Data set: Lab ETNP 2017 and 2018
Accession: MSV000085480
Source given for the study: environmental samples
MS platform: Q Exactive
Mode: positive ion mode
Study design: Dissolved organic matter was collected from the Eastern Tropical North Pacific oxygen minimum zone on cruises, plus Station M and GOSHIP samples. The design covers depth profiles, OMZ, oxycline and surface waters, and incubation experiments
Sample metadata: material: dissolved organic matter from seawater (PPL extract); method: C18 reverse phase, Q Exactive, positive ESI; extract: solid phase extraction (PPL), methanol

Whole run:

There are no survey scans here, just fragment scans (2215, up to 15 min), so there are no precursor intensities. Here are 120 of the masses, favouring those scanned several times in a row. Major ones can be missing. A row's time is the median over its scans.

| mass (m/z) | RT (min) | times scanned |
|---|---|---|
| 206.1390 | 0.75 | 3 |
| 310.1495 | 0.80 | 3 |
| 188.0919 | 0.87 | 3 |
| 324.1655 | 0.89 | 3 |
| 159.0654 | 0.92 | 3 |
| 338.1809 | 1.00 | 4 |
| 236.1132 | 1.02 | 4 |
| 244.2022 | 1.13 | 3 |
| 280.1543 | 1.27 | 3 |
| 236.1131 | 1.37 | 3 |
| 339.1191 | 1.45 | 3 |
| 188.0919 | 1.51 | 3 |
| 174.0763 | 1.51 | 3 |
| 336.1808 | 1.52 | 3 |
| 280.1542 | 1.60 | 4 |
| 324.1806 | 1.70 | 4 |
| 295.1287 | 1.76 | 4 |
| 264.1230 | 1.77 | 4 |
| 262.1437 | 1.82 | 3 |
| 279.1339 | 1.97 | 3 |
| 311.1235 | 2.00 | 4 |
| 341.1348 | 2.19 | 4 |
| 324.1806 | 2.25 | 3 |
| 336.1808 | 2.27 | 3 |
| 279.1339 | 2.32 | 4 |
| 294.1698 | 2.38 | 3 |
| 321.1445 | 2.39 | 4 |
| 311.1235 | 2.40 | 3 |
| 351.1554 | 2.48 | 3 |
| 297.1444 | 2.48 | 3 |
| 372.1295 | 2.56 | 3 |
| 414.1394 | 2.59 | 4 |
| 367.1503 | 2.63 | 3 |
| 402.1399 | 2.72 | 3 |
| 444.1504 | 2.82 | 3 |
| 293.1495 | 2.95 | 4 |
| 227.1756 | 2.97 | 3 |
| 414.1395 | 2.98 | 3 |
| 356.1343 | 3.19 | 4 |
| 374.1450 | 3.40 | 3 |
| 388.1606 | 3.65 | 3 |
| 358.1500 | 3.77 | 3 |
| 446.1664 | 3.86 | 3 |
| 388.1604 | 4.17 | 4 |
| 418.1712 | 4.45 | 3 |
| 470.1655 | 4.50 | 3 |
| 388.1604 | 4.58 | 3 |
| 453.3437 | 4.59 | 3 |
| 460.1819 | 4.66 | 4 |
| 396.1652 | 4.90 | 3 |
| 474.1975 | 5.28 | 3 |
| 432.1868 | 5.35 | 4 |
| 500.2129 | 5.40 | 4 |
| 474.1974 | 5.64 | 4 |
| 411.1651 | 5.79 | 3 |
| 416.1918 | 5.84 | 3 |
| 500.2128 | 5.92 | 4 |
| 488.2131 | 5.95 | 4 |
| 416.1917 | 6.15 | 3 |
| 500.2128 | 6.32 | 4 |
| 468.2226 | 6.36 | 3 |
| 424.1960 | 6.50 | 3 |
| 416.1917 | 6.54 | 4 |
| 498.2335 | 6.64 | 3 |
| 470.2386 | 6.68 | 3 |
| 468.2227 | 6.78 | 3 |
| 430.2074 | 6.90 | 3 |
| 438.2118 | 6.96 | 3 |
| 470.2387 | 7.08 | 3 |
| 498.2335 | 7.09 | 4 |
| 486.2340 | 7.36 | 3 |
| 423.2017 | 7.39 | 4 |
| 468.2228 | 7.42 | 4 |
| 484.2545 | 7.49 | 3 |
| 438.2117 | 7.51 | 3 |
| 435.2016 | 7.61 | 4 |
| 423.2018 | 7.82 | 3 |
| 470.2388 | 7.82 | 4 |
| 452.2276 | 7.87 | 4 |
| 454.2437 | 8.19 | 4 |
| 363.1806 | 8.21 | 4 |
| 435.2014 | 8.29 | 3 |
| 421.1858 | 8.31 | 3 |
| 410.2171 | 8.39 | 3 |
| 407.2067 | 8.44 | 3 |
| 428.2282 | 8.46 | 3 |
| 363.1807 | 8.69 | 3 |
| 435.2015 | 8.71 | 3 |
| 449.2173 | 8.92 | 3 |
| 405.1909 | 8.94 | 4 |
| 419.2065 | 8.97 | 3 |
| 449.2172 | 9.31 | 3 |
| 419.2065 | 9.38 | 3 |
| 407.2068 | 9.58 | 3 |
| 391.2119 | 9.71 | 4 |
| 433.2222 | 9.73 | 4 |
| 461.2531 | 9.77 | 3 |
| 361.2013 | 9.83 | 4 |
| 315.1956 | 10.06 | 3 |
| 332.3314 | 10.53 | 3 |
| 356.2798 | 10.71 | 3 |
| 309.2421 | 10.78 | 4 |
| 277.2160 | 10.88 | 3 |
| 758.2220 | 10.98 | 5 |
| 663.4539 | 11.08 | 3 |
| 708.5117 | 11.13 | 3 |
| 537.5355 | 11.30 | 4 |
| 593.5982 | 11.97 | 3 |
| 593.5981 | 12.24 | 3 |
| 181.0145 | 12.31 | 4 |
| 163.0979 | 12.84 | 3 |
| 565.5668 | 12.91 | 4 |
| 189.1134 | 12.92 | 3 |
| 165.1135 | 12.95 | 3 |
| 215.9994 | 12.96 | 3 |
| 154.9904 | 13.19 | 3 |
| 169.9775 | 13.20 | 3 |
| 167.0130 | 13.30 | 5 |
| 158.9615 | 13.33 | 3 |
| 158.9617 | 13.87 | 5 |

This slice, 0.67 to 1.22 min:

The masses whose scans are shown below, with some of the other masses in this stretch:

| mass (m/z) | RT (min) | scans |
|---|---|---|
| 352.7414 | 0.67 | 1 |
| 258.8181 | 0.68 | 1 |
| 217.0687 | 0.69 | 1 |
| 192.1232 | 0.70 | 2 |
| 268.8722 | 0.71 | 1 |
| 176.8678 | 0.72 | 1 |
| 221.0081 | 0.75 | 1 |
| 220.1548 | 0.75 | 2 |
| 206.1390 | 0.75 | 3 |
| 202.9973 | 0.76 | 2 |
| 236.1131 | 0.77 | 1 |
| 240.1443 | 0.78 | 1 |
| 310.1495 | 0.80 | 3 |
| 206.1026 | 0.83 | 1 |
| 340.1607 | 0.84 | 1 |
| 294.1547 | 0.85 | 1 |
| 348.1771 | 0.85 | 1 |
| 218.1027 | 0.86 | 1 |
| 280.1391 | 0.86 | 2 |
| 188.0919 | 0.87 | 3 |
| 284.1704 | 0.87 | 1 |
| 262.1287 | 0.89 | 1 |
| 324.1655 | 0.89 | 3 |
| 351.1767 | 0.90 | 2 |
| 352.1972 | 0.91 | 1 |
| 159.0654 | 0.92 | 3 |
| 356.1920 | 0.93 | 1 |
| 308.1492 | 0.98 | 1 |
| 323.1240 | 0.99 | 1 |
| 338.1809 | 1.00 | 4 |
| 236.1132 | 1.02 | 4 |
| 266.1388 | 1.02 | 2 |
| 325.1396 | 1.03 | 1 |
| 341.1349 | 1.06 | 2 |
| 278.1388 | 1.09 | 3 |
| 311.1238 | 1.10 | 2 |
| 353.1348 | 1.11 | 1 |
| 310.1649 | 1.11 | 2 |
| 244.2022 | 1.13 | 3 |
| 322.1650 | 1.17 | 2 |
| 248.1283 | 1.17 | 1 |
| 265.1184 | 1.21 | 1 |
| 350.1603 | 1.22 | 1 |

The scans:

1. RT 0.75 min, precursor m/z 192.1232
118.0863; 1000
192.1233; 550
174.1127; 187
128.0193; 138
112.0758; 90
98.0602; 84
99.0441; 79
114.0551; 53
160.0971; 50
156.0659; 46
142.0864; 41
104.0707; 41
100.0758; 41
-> Ion C8H18NO4+, likely [M+H]+ of C8H17NO4; structure open.
Peaks: 192.1233: C8H18NO4+ (precursor) | 174.1127: C8H16NO3+ (loss of H2O) | 160.0971: C7H14NO3+ (loss of CH4O) | 142.0864: C7H12NO2+ | 118.0863: C5H12NO2+ (loss of C3H6O2) | 114.0551: C5H8NO2+ | 112.0758: C6H10NO+ | 104.0707: C4H10NO2+ (loss of C4H8O2) | 100.0758: C5H10NO+ (loss of C3H8O3) | 99.0441: C5H7O2+ | 98.0602: C5H8NO+

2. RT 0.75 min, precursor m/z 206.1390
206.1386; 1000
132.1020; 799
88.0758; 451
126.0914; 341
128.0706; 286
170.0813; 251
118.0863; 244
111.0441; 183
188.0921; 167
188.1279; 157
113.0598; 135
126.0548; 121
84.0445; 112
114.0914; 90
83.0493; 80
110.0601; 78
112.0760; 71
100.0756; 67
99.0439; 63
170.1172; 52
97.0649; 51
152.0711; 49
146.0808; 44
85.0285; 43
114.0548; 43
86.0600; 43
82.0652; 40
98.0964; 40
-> Ion formula C9H20NO4+; adduct and structure open.
Peaks: 206.1386: C9H20NO4+ (precursor) | 188.1279: C9H18NO3+ (loss of H2O) | 170.1172: C9H16NO2+ (loss of 2 H2O) | 146.0808: C6H12NO3+ (loss of C3H8O) | 132.1020: C6H14NO2+ (loss of C3H6O2) | 128.0706: C6H10NO2+ | 126.0914: C7H12NO+ | 126.0548: C6H8NO2+ | 118.0863: C5H12NO2+ (loss of C4H8O2) | 114.0914: C6H12NO+ (loss of C3H8O3) | 113.0598: C6H9O2+ | 112.0760: C6H10NO+ | 111.0441: C6H7O2+ | 110.0601: C6H8NO+ | 100.0756: C5H10NO+ | 99.0439: C5H7O2+ | 98.0964: C6H12N+ | 97.0649: C6H9O+ | 88.0758: C4H10NO+ | 86.0600: C4H8NO+ | 85.0285: C4H5O2+ | 84.0445: C4H6NO+ | 83.0493: C5H7O+ | 82.0652: C5H8N+

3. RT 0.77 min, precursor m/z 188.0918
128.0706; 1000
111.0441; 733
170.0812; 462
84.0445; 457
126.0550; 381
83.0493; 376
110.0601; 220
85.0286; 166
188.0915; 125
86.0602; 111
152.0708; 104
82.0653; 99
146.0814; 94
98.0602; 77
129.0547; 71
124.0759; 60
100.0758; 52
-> Ion formula C8H14NO4+; adduct and structure open. Likely class: Organooxygen compounds.
Peaks: 188.0915: C8H14NO4+ (precursor) | 170.0812: C8H12NO3+ (loss of H2O) | 152.0708: C8H10NO2+ (loss of 2 H2O) | 146.0814: C6H12NO3+ (loss of C2H2O) | 129.0547: C6H9O3+ (loss of C2H5NO) | 128.0706: C6H10NO2+ (loss of C2H4O2) | 126.0550: C6H8NO2+ (loss of C2H6O2) | 124.0759: C7H10NO+ (loss of CH2O2 + H2O) | 111.0441: C6H7O2+ (loss of C2H7NO2) | 110.0601: C6H8NO+ (loss of C2H6O3) | 100.0758: C5H10NO+ (loss of C3H4O3) | 98.0602: C5H8NO+ (loss of C3H6O3) | 86.0602: C4H8NO+ | 85.0286: C4H5O2+ | 84.0445: C4H6NO+ | 83.0493: C5H7O+ | 82.0653: C5H8N+

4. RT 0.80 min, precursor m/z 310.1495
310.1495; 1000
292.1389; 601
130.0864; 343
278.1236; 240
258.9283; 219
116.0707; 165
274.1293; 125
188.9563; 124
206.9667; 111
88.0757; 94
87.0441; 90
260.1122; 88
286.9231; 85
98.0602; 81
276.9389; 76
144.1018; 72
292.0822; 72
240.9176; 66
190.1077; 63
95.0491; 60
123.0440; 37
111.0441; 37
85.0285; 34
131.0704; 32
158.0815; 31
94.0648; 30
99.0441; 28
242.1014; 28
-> Ion C12H24NO8+, likely [M+H]+ of C12H23NO8; structure open.
Peaks: 310.1495: C12H24NO8+ (precursor) | 292.1389: C12H22NO7+ (loss of H2O) | 278.1236: C11H20NO7+ (loss of CH4O) | 274.1293: C12H20NO6+ (loss of 2 H2O) | 260.1122: C11H18NO6+ | 242.1014: C11H16NO5+ | 190.1077: C8H16NO4+ | 158.0815: C7H12NO3+ | 144.1018: C7H14NO2+ | 131.0704: C6H11O3+ | 130.0864: C6H12NO2+ | 123.0440: C7H7O2+ | 116.0707: C5H10NO2+ | 111.0441: C6H7O2+ | 99.0441: C5H7O2+ | 98.0602: C5H8NO+ | 95.0491: C6H7O+ | 94.0648: C6H8N+ | 88.0757: C4H10NO+ | 87.0441: C4H7O2+ | 85.0285: C4H5O2+

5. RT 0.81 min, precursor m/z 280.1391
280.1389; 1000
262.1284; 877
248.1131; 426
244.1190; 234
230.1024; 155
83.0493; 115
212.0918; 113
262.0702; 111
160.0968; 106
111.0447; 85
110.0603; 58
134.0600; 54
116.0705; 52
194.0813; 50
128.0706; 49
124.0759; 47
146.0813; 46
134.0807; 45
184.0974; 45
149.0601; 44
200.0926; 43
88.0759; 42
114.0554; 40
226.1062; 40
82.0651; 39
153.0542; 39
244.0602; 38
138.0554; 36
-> Ion C11H22NO7+, likely [M+H]+ of C11H21NO7; structure open.
Peaks: 280.1389: C11H22NO7+ (precursor) | 262.1284: C11H20NO6+ (loss of H2O) | 248.1131: C10H18NO6+ (loss of CH4O) | 244.1190: C11H18NO5+ (loss of 2 H2O) | 230.1024: C10H16NO5+ | 212.0918: C10H14NO4+ | 200.0926: C9H14NO4+ | 194.0813: C10H12NO3+ | 184.0974: C9H14NO3+ | 160.0968: C7H14NO3+ | 153.0542: C8H9O3+ | 149.0601: C9H9O2+ | 146.0813: C6H12NO3+ | 138.0554: C7H8NO2+ | 134.0807: C5H12NO3+ | 134.0600: C8H8NO+ | 128.0706: C6H10NO2+ | 124.0759: C7H10NO+ | 116.0705: C5H10NO2+ | 114.0554: C5H8NO2+ | 111.0447: C6H7O2+ | 110.0603: C6H8NO+ | 88.0759: C4H10NO+ | 83.0493: C5H7O+ | 82.0651: C5H8N+

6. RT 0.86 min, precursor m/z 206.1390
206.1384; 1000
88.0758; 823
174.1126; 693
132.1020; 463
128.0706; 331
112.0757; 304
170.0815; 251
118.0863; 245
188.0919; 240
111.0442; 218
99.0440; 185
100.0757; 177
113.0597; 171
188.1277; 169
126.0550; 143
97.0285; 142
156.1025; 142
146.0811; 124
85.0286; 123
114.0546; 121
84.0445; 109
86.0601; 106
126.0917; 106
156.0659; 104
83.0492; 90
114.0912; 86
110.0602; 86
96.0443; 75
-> Ion formula C9H20NO4+; adduct and structure open.
Peaks: 206.1384: C9H20NO4+ (precursor) | 188.1277: C9H18NO3+ (loss of H2O) | 174.1126: C8H16NO3+ (loss of CH4O) | 156.1025: C8H14NO2+ | 146.0811: C6H12NO3+ (loss of C3H8O) | 132.1020: C6H14NO2+ (loss of C3H6O2) | 128.0706: C6H10NO2+ | 126.0917: C7H12NO+ | 126.0550: C6H8NO2+ | 118.0863: C5H12NO2+ (loss of C4H8O2) | 114.0912: C6H12NO+ (loss of C3H8O3) | 113.0597: C6H9O2+ | 112.0757: C6H10NO+ | 111.0442: C6H7O2+ | 110.0602: C6H8NO+ | 100.0757: C5H10NO+ | 99.0440: C5H7O2+ | 97.0285: C5H5O2+ | 96.0443: C5H6NO+ | 88.0758: C4H10NO+ | 86.0601: C4H8NO+ | 85.0286: C4H5O2+ | 84.0445: C4H6NO+ | 83.0492: C5H7O+

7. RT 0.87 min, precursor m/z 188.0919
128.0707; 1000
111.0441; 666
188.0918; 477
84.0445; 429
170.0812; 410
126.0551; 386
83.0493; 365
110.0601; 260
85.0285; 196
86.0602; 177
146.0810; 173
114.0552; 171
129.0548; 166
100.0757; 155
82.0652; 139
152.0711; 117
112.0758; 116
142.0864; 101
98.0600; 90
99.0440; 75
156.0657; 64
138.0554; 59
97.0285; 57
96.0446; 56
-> Ion formula C8H14NO4+; adduct and structure open.
Peaks: 188.0918: C8H14NO4+ (precursor) | 170.0812: C8H12NO3+ (loss of H2O) | 156.0657: C7H10NO3+ (loss of CH4O) | 152.0711: C8H10NO2+ (loss of 2 H2O) | 146.0810: C6H12NO3+ (loss of C2H2O) | 142.0864: C7H12NO2+ (loss of CH2O2) | 138.0554: C7H8NO2+ | 129.0548: C6H9O3+ (loss of C2H5NO) | 128.0707: C6H10NO2+ (loss of C2H4O2) | 126.0551: C6H8NO2+ (loss of C2H6O2) | 114.0552: C5H8NO2+ (loss of C3H6O2) | 112.0758: C6H10NO+ (loss of C2H4O3) | 111.0441: C6H7O2+ (loss of C2H7NO2) | 110.0601: C6H8NO+ (loss of C2H6O3) | 100.0757: C5H10NO+ (loss of C3H4O3) | 99.0440: C5H7O2+ (loss of C3H7NO2) | 98.0600: C5H8NO+ (loss of C3H6O3) | 97.0285: C5H5O2+ (loss of C3H9NO2) | 96.0446: C5H6NO+ (loss of C3H8O3) | 86.0602: C4H8NO+ | 85.0285: C4H5O2+ | 84.0445: C4H6NO+ | 83.0493: C5H7O+ | 82.0652: C5H8N+

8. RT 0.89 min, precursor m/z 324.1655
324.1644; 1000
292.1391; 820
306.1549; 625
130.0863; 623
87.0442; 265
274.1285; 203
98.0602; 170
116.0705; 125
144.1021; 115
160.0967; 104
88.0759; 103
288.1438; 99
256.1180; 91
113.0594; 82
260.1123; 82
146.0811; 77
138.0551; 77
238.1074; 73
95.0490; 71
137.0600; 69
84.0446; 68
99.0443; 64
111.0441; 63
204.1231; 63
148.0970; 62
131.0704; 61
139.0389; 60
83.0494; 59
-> Ion formula C13H26NO8+; adduct and structure open.
Peaks: 324.1644: C13H26NO8+ (precursor) | 306.1549: C13H24NO7+ (loss of H2O) | 292.1391: C12H22NO7+ (loss of CH4O) | 288.1438: C13H22NO6+ (loss of 2 H2O) | 274.1285: C12H20NO6+ | 260.1123: C11H18NO6+ | 256.1180: C12H18NO5+ | 238.1074: C12H16NO4+ | 204.1231: C9H18NO4+ | 160.0967: C7H14NO3+ | 148.0970: C6H14NO3+ | 146.0811: C6H12NO3+ | 144.1021: C7H14NO2+ | 139.0389: C7H7O3+ | 138.0551: C7H8NO2+ | 137.0600: C8H9O2+ | 131.0704: C6H11O3+ | 130.0863: C6H12NO2+ | 116.0705: C5H10NO2+ | 113.0594: C6H9O2+ | 111.0441: C6H7O2+ | 99.0443: C5H7O2+ | 98.0602: C5H8NO+ | 95.0490: C6H7O+ | 88.0759: C4H10NO+ | 87.0442: C4H7O2+ | 84.0446: C4H6NO+ | 83.0494: C5H7O+

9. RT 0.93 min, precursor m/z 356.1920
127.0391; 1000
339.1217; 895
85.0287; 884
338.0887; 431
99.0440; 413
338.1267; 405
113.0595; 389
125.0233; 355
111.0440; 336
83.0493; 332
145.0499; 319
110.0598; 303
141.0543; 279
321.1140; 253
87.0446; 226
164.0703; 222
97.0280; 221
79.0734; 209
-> Ion formula probably C14H30NO9+. Another ion of the same compound would help confirm this.
Peaks: 164.0703: C9H10NO2+ | 145.0499: C6H9O4+ | 141.0543: C7H9O3+ | 127.0391: C6H7O3+ | 125.0233: C6H5O3+ | 113.0595: C6H9O2+ | 111.0440: C6H7O2+ | 110.0598: C6H8NO+ | 99.0440: C5H7O2+ | 97.0280: C5H5O2+ | 87.0446: C4H7O2+ | 85.0287: C4H5O2+ | 83.0493: C5H7O+

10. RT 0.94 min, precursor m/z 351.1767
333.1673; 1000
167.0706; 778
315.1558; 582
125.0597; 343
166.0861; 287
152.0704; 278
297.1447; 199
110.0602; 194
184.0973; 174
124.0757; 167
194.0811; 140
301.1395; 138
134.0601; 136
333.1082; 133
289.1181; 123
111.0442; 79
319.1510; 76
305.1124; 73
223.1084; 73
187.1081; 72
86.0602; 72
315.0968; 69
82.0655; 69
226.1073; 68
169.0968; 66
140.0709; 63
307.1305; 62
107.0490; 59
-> Ion formula probably C14H27N2O8+. A better scan would help confirm this.
Peaks: 333.1673: C14H25N2O7+ (loss of H2O) | 319.1510: C13H23N2O7+ (loss of CH4O) | 315.1558: C14H23N2O6+ (loss of 2 H2O) | 301.1395: C13H21N2O6+ | 297.1447: C14H21N2O5+ (loss of 3 H2O) | 226.1073: C11H16NO4+ | 223.1084: C11H15N2O3+ | 187.1081: C8H15N2O3+ | 184.0973: C9H14NO3+ | 169.0968: C8H13N2O2+ | 167.0706: C9H11O3+ | 166.0861: C9H12NO2+ | 152.0704: C8H10NO2+ | 140.0709: C7H10NO2+ | 134.0601: C8H8NO+ | 125.0597: C7H9O2+ | 124.0757: C7H10NO+ | 111.0442: C6H7O2+ | 110.0602: C6H8NO+ | 107.0490: C7H7O+ | 86.0602: C4H8NO+ | 82.0655: C5H8N+

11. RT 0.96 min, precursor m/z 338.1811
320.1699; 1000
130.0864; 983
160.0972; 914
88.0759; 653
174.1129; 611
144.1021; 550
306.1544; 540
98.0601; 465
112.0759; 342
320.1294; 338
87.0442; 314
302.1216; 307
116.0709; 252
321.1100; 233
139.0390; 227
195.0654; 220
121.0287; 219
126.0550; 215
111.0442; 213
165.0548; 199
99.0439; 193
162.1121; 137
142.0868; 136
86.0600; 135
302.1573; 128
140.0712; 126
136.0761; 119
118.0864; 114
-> Ion C14H28NO8+, likely [M+H]+ of C14H27NO8; structure open.
Peaks: 320.1699: C14H26NO7+ (loss of H2O) | 306.1544: C13H24NO7+ (loss of CH4O) | 174.1129: C8H16NO3+ | 165.0548: C9H9O3+ | 162.1121: C7H16NO3+ | 160.0972: C7H14NO3+ | 144.1021: C7H14NO2+ | 142.0868: C7H12NO2+ | 140.0712: C7H10NO2+ | 139.0390: C7H7O3+ | 136.0761: C8H10NO+ | 130.0864: C6H12NO2+ | 126.0550: C6H8NO2+ | 121.0287: C7H5O2+ | 118.0864: C5H12NO2+ | 116.0709: C5H10NO2+ | 112.0759: C6H10NO+ | 111.0442: C6H7O2+ | 99.0439: C5H7O2+ | 98.0601: C5H8NO+ | 88.0759: C4H10NO+ | 87.0442: C4H7O2+ | 86.0600: C4H8NO+

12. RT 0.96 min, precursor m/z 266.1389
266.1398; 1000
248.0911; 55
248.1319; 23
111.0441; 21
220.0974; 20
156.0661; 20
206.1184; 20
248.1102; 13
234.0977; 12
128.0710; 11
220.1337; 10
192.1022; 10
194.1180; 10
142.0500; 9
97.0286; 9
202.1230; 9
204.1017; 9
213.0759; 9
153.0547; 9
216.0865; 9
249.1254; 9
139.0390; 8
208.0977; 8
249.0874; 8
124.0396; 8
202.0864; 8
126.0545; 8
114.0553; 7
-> Ion formula probably C14H20NO4+.
Peaks: 266.1398: C14H20NO4+ (precursor) | 220.1337: C13H18NO2+ (loss of CH2O2) | 220.0974: C12H14NO3+ (loss of C2H6O) | 208.0977: C11H14NO3+ (loss of C3H6O) | 206.1184: C12H16NO2+ (loss of C2H4O2) | 204.1017: C12H14NO2+ (loss of C2H6O2) | 202.1230: C13H16NO+ (loss of CH2O2 + H2O) | 202.0864: C12H12NO2+ | 194.1180: C11H16NO2+ (loss of C3H4O2) | 192.1022: C11H14NO2+ (loss of C3H6O2) | 156.0661: C7H10NO3+ | 153.0547: C8H9O3+ | 142.0500: C6H8NO3+ | 139.0390: C7H7O3+ | 128.0710: C6H10NO2+ | 126.0545: C6H8NO2+ | 124.0396: C6H6NO2+ | 114.0553: C5H8NO2+ | 111.0441: C6H7O2+ | 97.0286: C5H5O2+

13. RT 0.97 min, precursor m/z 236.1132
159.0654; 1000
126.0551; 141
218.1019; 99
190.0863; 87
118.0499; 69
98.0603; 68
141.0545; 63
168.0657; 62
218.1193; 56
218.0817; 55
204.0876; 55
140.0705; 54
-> Ion formula probably C9H18NO6+.
Peaks: 218.1019: C9H16NO5+ (loss of H2O) | 204.0876: C8H14NO5+ (loss of CH4O) | 168.0657: C8H10NO3+ | 159.0654: C7H11O4+ (loss of C2H7NO2) | 141.0545: C7H9O3+ | 140.0705: C7H10NO2+ | 126.0551: C6H8NO2+ | 118.0499: C4H8NO3+ | 98.0603: C5H8NO+

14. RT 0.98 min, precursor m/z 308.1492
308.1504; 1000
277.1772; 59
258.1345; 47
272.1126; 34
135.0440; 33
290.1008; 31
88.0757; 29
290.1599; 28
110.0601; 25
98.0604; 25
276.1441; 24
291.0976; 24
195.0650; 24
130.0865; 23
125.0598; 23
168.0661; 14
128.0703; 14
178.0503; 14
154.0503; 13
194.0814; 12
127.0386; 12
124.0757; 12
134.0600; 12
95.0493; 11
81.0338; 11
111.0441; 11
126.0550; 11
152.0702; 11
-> Ion formula probably C16H22NO5+. A better scan would help confirm this.
Peaks: 308.1504: C16H22NO5+ (precursor) | 258.1345: C12H20NO5+ (loss of C4H2) | 195.0650: C10H11O4+ | 194.0814: C10H12NO3+ | 178.0503: C9H8NO3+ | 168.0661: C8H10NO3+ | 154.0503: C7H8NO3+ | 152.0702: C8H10NO2+ | 135.0440: C8H7O2+ | 134.0600: C8H8NO+ | 130.0865: C6H12NO2+ | 128.0703: C6H10NO2+ | 127.0386: C6H7O3+ | 126.0550: C6H8NO2+ | 125.0598: C7H9O2+ | 124.0757: C7H10NO+ | 111.0441: C6H7O2+ | 110.0601: C6H8NO+ | 98.0604: C5H8NO+ | 95.0493: C6H7O+ | 88.0757: C4H10NO+ | 81.0338: C5H5O+

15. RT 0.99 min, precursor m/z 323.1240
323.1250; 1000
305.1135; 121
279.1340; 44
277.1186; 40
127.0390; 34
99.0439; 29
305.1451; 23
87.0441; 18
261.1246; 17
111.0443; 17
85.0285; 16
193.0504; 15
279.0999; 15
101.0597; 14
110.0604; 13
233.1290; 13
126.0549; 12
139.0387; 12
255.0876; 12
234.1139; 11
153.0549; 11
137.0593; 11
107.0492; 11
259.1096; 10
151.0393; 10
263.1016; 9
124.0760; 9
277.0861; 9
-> Ion formula C15H19N2O6+; adduct and structure open.
Peaks: 323.1250: C15H19N2O6+ (precursor) | 305.1135: C15H17N2O5+ (loss of H2O) | 279.1340: C14H19N2O4+ (loss of CO2) | 277.1186: C14H17N2O4+ (loss of CH2O2) | 263.1016: C13H15N2O4+ (loss of C2H4O2) | 261.1246: C14H17N2O3+ (loss of CH2O3) | 233.1290: C13H17N2O2+ (loss of C2H2O4) | 193.0504: C10H9O4+ | 153.0549: C8H9O3+ | 151.0393: C8H7O3+ | 139.0387: C7H7O3+ | 137.0593: C8H9O2+ | 127.0390: C6H7O3+ | 126.0549: C6H8NO2+ | 124.0760: C7H10NO+ | 111.0443: C6H7O2+ | 110.0604: C6H8NO+ | 107.0492: C7H7O+ | 101.0597: C5H9O2+ | 99.0439: C5H7O2+ | 87.0441: C4H7O2+ | 85.0285: C4H5O2+

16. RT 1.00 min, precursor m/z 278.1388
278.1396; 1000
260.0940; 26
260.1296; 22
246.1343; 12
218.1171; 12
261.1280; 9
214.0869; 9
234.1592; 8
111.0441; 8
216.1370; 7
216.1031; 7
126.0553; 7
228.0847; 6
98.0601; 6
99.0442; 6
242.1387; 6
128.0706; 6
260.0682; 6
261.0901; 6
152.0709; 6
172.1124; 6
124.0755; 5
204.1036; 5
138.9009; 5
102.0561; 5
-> Ion formula probably C15H20NO4+.

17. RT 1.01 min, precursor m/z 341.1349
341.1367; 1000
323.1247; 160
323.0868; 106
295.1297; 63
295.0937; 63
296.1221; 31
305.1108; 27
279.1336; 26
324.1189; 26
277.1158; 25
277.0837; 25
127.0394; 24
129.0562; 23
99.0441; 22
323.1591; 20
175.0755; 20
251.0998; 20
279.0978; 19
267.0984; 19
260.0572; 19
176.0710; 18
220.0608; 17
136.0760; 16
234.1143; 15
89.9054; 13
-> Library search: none. No formula scored well. Neutral losses: H2O to 323.1247, CH2O2 to 295.1297, C2H6O to 295.0937. Low-mass fragments fit 136.0760 C8H10NO+, 127.0394 C6H7O3+, 99.0441 C5H7O2+.

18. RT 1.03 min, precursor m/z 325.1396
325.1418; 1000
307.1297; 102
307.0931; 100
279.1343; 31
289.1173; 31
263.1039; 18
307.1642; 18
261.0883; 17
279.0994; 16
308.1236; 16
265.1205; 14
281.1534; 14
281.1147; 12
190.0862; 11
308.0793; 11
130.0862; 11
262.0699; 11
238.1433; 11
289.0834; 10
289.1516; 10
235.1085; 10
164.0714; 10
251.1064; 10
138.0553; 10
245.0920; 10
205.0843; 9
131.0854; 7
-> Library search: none. No formula scored well. Neutral losses: H2O to 307.1297, CH2O2 to 279.1343. Low-mass fragments fit 138.0553 C7H8NO2+, 131.0854 C10H11+, 130.0862 C6H12NO2+.

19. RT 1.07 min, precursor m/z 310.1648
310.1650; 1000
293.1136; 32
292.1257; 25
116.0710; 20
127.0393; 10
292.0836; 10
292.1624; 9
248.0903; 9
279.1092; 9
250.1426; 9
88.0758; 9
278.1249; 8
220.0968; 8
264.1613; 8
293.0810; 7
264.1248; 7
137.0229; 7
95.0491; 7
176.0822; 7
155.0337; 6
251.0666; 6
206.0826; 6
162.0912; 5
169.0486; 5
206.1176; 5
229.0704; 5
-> Ion formula probably C16H24NO5+. Another ion of the same compound would help confirm this.

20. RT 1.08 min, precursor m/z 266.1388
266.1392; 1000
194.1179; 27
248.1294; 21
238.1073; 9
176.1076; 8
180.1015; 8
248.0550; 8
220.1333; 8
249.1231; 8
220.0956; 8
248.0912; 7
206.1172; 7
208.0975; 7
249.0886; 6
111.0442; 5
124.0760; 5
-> Ion formula C14H20NO4+; adduct and structure open.
Peaks: 266.1392: C14H20NO4+ (precursor) | 238.1073: C12H16NO4+ (loss of C2H4) | 220.1333: C13H18NO2+ (loss of CH2O2) | 208.0975: C11H14NO3+ (loss of C3H6O) | 206.1172: C12H16NO2+ (loss of C2H4O2) | 194.1179: C11H16NO2+ (loss of C3H4O2) | 180.1015: C10H14NO2+ (loss of C4H6O2) | 176.1076: C11H14NO+ (loss of C3H6O3) | 124.0760: C7H10NO+ | 111.0442: C6H7O2+

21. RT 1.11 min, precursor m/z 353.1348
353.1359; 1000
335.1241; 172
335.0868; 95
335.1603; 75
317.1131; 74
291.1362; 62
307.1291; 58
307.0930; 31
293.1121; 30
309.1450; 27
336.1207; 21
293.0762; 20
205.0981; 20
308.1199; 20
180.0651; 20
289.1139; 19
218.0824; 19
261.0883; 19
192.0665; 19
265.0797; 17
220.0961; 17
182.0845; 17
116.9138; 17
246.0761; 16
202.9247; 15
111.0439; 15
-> Ion formula probably C16H21N2O7+.
Peaks: 353.1359: C16H21N2O7+ (precursor) | 335.1241: C16H19N2O6+ (loss of H2O) | 317.1131: C16H17N2O5+ (loss of 2 H2O) | 309.1450: C15H21N2O5+ (loss of CO2) | 307.1291: C15H19N2O5+ (loss of CH2O2) | 307.0930: C14H15N2O6+ (loss of C2H6O) | 293.1121: C14H17N2O5+ (loss of C2H4O2) | 293.0762: C13H13N2O6+ (loss of C3H8O) | 261.0883: C13H13N2O4+ (loss of C3H8O3) | 246.0761: C13H12NO4+ | 220.0961: C12H14NO3+ | 205.0981: C11H13N2O2+ | 192.0665: C10H10NO3+ | 180.0651: C9H10NO3+ | 111.0439: C6H7O2+

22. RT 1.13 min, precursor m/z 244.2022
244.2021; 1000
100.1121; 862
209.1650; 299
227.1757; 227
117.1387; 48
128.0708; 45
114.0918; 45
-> [M+H]+ of C12H25N3O2; best candidate, uncertain: N'-(6-aminohexyl)hexanediamide, NCCCCCCNC(=O)CCCCC(N)=O.
Peaks: 244.2021: C12H26N3O2+ (precursor) | 227.1757: C12H23N2O2+ (loss of NH3) | 209.1650: C12H21N2O+ (loss of H2O + NH3) | 128.0708: C6H10NO2+ | 117.1387: C6H17N2+ | 114.0918: C6H12NO+ | 100.1121: C6H14N+
Ranked candidates for C12H25N3O2 [M+H]+: N'-(6-aminohexyl)hexanediamide, NCCCCCCNC(=O)CCCCC(N)=O (0.52) | other (0.48)

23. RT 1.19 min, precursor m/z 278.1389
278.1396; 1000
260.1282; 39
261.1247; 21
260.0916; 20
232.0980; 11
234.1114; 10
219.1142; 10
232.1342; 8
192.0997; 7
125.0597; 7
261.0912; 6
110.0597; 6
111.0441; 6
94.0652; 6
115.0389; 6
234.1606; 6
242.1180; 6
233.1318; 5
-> Ion formula C15H20NO4+; adduct and structure open.
Peaks: 278.1396: C15H20NO4+ (precursor) | 260.1282: C15H18NO3+ (loss of H2O) | 242.1180: C15H16NO2+ (loss of 2 H2O) | 232.1342: C14H18NO2+ (loss of CH2O2) | 232.0980: C13H14NO3+ (loss of C2H6O) | 125.0597: C7H9O2+ | 115.0389: C5H7O3+ | 111.0441: C6H7O2+ | 110.0597: C6H8NO+ | 94.0652: C6H8N+
Ranked candidates for C15H19NO4 [M+H]+: 3'-Deaminofusarochromanone, CC1(C)CC(=O)c2c(ccc(C(=O)CCCO)c2N)O1 (0.16) | other (0.84)

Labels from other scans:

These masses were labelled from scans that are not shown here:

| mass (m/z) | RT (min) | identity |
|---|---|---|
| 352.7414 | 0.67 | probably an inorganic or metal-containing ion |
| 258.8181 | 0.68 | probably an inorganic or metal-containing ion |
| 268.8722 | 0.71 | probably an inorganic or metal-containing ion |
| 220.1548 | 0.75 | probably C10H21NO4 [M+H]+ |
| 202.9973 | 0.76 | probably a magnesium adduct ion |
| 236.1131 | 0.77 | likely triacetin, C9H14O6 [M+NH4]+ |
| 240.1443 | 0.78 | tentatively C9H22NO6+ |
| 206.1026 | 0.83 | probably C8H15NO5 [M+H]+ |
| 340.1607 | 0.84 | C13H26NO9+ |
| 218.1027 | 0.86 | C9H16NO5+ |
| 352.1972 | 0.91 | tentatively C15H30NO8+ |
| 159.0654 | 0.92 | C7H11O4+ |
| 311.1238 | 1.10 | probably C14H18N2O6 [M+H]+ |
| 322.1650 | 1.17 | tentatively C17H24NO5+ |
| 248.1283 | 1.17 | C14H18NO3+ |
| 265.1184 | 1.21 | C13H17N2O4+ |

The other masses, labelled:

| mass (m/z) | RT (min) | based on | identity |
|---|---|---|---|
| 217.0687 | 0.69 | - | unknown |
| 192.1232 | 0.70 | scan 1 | probably C8H17NO4 [M+H]+ |
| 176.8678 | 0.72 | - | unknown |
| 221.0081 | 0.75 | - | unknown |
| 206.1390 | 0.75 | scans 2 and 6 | C9H20NO4+ |
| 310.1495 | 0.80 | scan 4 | probably C12H23NO8 [M+H]+ |
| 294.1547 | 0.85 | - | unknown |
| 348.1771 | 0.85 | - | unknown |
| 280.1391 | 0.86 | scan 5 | probably C11H21NO7 [M+H]+ |
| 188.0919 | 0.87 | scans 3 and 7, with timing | probably [M+H-H2O]+ of the molecule that gives 206.1026 (C8H15NO5) |
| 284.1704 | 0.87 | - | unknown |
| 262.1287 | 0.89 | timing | probably [M+H-H2O]+ of the molecule that gives 280.1391 (C11H21NO7) |
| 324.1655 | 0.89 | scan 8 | C13H26NO8+ |
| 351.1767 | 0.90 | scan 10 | tentatively C14H27N2O8+ |
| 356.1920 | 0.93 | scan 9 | tentatively C14H30NO9+ |
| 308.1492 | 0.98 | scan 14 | tentatively C16H22NO5+ |
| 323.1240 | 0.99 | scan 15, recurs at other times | C15H19N2O6+ (perhaps background, or a peak's tail) |
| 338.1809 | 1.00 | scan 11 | probably C14H27NO8 [M+H]+ |
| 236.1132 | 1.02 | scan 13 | tentatively C9H18NO6+ |
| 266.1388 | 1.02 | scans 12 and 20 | tentatively C14H20NO4+ |
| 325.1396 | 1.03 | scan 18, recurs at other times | unknown (perhaps background, or a peak's tail) |
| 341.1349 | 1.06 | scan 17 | unknown |
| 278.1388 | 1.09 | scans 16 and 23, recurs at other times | tentatively C15H20NO4+ (perhaps background, or a peak's tail) |
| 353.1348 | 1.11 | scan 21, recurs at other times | tentatively C16H21N2O7+ (perhaps background, or a peak's tail) |
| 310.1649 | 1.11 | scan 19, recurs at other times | tentatively C16H24NO5+ (perhaps background, or a peak's tail) |
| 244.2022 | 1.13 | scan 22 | tentatively N'-(6-aminohexyl)hexanediamide, C12H25N3O2 [M+H]+, usually a lab contaminant |
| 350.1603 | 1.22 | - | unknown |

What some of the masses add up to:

- At 0.83 min, 2 masses probably come from one molecule, C8H15NO5: 206.1026 [M+H]+ and 188.0919 [M+H-H2O]+.
- At 0.86 min, 2 masses probably come from one molecule, C11H21NO7: 280.1391 [M+H]+ and 262.1287 [M+H-H2O]+.